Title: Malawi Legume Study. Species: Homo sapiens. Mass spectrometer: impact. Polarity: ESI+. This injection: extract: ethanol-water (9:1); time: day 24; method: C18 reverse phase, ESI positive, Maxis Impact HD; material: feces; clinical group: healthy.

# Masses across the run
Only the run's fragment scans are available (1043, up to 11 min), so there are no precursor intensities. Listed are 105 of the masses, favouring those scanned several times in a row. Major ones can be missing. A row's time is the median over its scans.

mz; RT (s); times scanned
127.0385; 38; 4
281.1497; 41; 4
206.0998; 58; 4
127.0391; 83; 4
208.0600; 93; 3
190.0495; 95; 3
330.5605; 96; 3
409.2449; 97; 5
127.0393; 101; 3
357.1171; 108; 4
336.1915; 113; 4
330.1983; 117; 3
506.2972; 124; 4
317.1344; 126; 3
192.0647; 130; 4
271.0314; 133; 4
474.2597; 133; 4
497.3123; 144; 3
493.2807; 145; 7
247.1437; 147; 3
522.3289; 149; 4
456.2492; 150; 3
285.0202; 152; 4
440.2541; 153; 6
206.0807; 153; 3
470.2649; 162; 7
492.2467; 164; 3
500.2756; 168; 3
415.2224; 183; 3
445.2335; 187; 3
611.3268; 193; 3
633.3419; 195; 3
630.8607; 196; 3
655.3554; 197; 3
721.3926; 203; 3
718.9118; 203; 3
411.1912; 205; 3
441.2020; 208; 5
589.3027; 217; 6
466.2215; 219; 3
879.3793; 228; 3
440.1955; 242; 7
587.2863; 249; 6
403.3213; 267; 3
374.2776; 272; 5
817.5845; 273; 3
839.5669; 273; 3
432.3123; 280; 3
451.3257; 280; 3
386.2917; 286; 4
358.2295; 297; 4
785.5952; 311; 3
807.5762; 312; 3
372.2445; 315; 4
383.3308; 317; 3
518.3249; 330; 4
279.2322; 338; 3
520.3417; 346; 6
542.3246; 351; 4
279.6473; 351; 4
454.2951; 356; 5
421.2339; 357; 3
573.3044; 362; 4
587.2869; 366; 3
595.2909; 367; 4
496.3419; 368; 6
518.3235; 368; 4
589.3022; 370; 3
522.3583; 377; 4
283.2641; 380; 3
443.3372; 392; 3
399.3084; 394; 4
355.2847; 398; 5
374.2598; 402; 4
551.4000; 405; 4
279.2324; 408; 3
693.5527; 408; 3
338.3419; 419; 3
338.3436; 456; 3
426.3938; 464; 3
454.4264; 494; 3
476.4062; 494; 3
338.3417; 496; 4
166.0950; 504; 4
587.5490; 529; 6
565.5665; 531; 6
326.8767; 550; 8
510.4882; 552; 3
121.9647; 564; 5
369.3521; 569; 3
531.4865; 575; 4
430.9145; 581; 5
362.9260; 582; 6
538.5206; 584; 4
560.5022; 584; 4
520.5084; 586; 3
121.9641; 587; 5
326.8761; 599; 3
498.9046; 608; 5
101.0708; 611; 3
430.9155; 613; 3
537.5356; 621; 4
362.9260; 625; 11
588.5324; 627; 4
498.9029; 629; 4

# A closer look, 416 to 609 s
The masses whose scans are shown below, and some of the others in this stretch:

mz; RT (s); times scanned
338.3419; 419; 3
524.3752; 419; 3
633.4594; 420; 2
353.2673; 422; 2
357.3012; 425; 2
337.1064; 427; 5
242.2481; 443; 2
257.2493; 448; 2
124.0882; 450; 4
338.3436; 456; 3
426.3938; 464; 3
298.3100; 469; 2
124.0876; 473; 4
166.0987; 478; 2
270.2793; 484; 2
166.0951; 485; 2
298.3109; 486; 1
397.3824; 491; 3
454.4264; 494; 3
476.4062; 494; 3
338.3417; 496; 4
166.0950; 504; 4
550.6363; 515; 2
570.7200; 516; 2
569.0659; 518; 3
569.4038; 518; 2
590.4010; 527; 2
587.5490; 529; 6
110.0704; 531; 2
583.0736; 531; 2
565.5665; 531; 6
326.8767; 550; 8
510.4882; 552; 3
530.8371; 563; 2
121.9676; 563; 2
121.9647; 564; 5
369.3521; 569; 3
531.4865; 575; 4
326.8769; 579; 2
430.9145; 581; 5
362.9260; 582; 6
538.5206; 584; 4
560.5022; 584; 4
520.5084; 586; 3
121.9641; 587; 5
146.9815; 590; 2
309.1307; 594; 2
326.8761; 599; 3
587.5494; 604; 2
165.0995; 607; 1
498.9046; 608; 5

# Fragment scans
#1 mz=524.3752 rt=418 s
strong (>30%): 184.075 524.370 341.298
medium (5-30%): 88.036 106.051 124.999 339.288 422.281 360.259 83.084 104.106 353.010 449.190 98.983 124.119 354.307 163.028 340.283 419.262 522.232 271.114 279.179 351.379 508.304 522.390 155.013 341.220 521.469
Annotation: Composition C26H55NO7P+; not identified further. A better scan would help confirm this. Estimated probability 0.93.
Peak formulas, by exact mass: m/z 524.370 C26H55NO7P+ precursor; m/z 422.281 C24H41NO3P+; m/z 340.283 C20H38NO3+; m/z 339.288 C21H39O3+; m/z 184.075 C12H10NO+; m/z 124.999 C2H6O4P+; m/z 106.051 C3H8NO3+; m/z 104.106 C5H14NO+; m/z 98.983 H4O4P+

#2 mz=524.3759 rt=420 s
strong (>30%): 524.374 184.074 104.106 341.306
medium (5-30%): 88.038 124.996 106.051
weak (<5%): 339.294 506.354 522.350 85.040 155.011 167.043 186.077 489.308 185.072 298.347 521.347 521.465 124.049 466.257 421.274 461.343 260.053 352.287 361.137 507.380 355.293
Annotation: Composition C26H55NO7P+; not identified further. Estimated probability 0.98. Class: Glycerophospholipids. A better scan would help confirm this.
Peak formulas, by exact mass: m/z 524.374 C26H55NO7P+ precursor; m/z 461.343 C25H50O5P+ (CH5NO2 lost); m/z 341.306 C21H41O3+; m/z 298.347 C20H44N+; m/z 155.011 C3H8O5P+; m/z 106.051 C3H8NO3+; m/z 104.106 C5H14NO+; m/z 88.038 C3H6NO2+

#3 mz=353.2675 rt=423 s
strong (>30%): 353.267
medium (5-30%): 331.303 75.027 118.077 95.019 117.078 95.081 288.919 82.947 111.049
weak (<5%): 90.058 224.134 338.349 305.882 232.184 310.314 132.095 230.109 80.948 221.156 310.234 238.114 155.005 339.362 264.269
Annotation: Tentative composition C21H37O4+. A better scan would help confirm this.

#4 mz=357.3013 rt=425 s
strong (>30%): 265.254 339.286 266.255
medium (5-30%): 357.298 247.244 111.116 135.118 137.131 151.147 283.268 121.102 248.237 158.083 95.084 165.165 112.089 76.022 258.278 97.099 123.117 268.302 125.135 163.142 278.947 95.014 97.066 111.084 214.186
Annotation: Ion C21H41O4+, likely [M+H]+ of C21H40O4; structure open. A better scan would help confirm this. Estimated probability 0.91.
Peak formulas, by exact mass: m/z 357.298 C21H41O4+ precursor; m/z 265.254 C18H33O+ (C3H8O3 lost); m/z 247.244 C18H31+; m/z 165.165 C12H21+; m/z 135.118 C10H15+; m/z 123.117 C9H15+; m/z 121.102 C9H13+; m/z 111.116 C8H15+

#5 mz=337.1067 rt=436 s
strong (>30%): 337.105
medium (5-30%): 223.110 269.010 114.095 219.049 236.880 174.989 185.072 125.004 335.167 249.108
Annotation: Composition C18H18NaO5+; not identified further. Another ion of the same compound would help confirm this.

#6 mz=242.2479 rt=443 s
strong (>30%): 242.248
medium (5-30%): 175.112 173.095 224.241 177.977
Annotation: Tentative composition C15H32NO+.

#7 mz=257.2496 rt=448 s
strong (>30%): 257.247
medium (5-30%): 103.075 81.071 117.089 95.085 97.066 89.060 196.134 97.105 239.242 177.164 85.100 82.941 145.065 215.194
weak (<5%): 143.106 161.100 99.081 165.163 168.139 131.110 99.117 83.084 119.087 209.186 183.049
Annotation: Ion C16H33O2+, likely [M+H]+ of C16H32O2; structure open.

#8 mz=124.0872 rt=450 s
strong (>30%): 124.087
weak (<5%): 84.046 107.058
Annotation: Tentative composition C6H10N3+. A better scan would help confirm this.

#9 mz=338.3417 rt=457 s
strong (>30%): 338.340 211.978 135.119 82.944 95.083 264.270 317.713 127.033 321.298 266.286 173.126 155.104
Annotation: Tentative composition C22H44NO+. A better scan would help confirm this.

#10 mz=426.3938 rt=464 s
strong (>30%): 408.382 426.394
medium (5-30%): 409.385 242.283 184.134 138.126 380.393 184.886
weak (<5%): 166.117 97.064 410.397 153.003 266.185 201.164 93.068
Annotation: Composition C26H52NO3+; not identified further. A better scan would help confirm this. Estimated probability 0.93.
Peak formulas, by exact mass: m/z 426.394 C26H52NO3+ precursor; m/z 408.382 C26H50NO2+ (H2O lost); m/z 242.283 C16H36N+; m/z 184.134 C10H18NO2+; m/z 97.064 C6H9O+

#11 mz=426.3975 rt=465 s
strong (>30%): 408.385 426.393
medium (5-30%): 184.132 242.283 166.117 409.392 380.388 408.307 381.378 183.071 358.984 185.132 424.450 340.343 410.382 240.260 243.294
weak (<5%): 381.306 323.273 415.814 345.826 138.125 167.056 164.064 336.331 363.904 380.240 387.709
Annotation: Tentative composition C26H52NO3+. A better scan would help confirm this. Estimated probability 0.86.
Peak formulas, by exact mass: m/z 426.393 C26H52NO3+ precursor; m/z 408.385 C26H50NO2+ (H2O lost); m/z 380.388 C25H50NO+ (CH2O2 lost); m/z 242.283 C16H36N+

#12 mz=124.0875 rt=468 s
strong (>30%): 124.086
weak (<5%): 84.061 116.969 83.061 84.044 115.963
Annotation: Tentative composition C6H10N3+. A better scan would help confirm this.

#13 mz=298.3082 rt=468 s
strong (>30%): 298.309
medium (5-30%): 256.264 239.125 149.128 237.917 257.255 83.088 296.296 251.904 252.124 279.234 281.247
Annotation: Composition C19H40NO+; not identified further. A better scan would help confirm this.

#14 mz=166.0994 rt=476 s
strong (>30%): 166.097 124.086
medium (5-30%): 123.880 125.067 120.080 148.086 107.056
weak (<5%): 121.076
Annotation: Ion C8H12N3O+, likely [M+H]+ of C8H11N3O; structure open. Estimated probability 0.83.
Peak formulas, by exact mass: m/z 166.097 C8H12N3O+ precursor; m/z 148.086 C8H10N3+ (H2O lost); m/z 124.086 C6H10N3+ (C2H2O lost); m/z 121.076 C7H9N2+ (CH3NO lost)

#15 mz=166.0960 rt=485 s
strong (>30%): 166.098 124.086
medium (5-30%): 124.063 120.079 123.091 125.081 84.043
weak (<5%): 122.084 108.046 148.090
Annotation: Ion C8H12N3O+, likely [M+H]+ of C8H11N3O; structure open. Estimated probability 0.86.
Structure candidates for C8H11N3O [M+H]+, most likely first: CC(=O)Nc1ccc(C)c(N)n1 (in silico): 0.08; CC(=O)Nc1cc(C)cc(N)n1 (in silico): 0.04; CC(=O)Nc1nc(N)ccc1C (in silico): 0.03; something else: 0.85
Peak formulas, by exact mass: m/z 166.098 C8H12N3O+ precursor; m/z 124.086 C6H10N3+ (C2H2O lost); m/z 123.091 C7H11N2+ (HNCO lost)

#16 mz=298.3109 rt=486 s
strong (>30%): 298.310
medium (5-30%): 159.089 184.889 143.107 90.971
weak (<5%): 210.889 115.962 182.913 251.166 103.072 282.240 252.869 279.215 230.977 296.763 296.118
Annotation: Tentative composition C19H40NO+.

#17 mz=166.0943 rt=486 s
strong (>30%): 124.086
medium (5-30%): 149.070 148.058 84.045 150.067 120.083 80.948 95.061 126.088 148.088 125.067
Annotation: Low-mass fragments fit 84.045 C4H6NO+. Formula candidates: C6H13N3NaO+ 0.17.

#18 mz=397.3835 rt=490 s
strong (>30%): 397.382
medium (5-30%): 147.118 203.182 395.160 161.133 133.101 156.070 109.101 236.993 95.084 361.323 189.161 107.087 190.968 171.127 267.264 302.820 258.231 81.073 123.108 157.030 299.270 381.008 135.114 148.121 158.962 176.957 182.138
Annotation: Composition C29H49+; not identified further. A better scan would help confirm this.

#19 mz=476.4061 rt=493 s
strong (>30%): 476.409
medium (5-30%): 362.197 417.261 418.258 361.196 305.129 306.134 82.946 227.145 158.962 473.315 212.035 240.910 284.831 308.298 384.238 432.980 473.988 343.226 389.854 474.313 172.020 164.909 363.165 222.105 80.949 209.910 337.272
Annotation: Tentative composition C28H55NNaO3+. Another ion of the same compound would help confirm this.

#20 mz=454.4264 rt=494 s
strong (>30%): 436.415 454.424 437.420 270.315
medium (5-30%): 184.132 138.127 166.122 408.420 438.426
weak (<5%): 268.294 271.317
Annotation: [M+H]+ of C28H55NO3; a weak lead is 10-(octadecylamino)-10-oxodecanoic acid, CCCCCCCCCCCCCCCCCCNC(=O)CCCCCCCCC(=O)O or something close to it. Estimated probability 0.67. Class: Fatty Acyls.
Peak formulas, by exact mass: m/z 454.424 C28H56NO3+ precursor; m/z 436.415 C28H54NO2+ (H2O lost); m/z 408.420 C27H54NO+ (CH2O2 lost); m/z 270.315 C18H40N+; m/z 184.132 C10H18NO2+; m/z 166.122 C10H16NO+; m/z 138.127 C9H16N+

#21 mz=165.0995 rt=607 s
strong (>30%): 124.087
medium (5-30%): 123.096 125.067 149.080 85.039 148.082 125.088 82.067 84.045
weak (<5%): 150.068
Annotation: Low-mass fragments fit 85.039 C3H5N2O+, 84.045 C4H6NO+.

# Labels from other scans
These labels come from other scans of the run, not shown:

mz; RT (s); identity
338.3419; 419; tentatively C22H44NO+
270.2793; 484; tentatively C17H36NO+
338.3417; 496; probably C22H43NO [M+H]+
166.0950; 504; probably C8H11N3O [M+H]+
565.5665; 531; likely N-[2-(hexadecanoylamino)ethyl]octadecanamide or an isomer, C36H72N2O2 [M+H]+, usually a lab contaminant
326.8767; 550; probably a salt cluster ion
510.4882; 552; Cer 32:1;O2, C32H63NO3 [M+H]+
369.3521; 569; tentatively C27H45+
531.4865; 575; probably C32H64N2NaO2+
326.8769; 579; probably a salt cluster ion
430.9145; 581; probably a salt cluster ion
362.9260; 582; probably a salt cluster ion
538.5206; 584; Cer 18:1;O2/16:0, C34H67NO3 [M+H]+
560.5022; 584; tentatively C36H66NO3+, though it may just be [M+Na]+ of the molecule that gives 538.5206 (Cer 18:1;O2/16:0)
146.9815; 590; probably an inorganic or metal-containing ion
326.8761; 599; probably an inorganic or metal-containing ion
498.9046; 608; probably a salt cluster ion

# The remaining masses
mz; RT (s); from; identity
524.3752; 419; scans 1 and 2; probably C26H55NO7P+
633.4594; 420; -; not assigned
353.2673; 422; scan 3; tentatively C21H37O4+
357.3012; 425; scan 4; probably C21H40O4 [M+H]+
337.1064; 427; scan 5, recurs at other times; probably C18H18NaO5+ (perhaps background, or a peak's tail)
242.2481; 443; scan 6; tentatively C15H32NO+
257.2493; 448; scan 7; probably C16H32O2 [M+H]+
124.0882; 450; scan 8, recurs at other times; tentatively C6H10N3+ (perhaps background, or a peak's tail)
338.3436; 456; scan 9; tentatively C22H44NO+
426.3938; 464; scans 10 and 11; probably C26H52NO3+
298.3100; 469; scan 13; probably C19H40NO+
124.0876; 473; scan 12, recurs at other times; tentatively C6H10N3+ (perhaps background, or a peak's tail)
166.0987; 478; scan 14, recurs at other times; probably C8H11N3O [M+H]+ (perhaps background, or a peak's tail)
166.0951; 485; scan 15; probably C8H11N3O [M+H]+
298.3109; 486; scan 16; tentatively C19H40NO+
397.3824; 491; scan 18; probably C29H49+
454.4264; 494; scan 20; tentatively 10-(octadecylamino)-10-oxodecanoic acid or an isomer, C28H55NO3 [M+H]+, usually a lab contaminant
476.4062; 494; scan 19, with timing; probably [M+Na]+ of the molecule that gives 454.4264 (tentatively 10-(octadecylamino)-10-oxodecanoic acid or an isomer), usually a lab contaminant
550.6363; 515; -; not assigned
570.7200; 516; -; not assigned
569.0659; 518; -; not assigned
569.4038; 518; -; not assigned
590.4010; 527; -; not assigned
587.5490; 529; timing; probably [M+Na]+ of the molecule that gives 565.5665 (likely N-[2-(hexadecanoylamino)ethyl]octadecanamide or an isomer), usually a lab contaminant
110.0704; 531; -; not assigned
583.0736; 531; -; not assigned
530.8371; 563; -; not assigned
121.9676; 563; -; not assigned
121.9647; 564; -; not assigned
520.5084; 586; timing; probably [M+H-H2O]+ of the molecule that gives 538.5206 (Cer 18:1;O2/16:0)
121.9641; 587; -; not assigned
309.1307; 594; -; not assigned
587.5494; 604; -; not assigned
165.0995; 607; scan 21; not assigned

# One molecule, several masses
- At 494 s, 2 masses probably come from one molecule, tentatively 10-(octadecylamino)-10-oxodecanoic acid or an isomer (C28H55NO3), usually a lab contaminant: 454.4264 [M+H]+ and 476.4062 [M+Na]+.
- At 531 s, 2 masses probably come from one molecule, likely N-[2-(hexadecanoylamino)ethyl]octadecanamide or an isomer (C36H72N2O2), usually a lab contaminant: 565.5665 [M+H]+ and 587.5490 [M+Na]+.
- At 584 s, 2 masses probably come from one molecule, Cer 18:1;O2/16:0 (C34H67NO3): 538.5206 [M+H]+ and 520.5084 [M+H-H2O]+.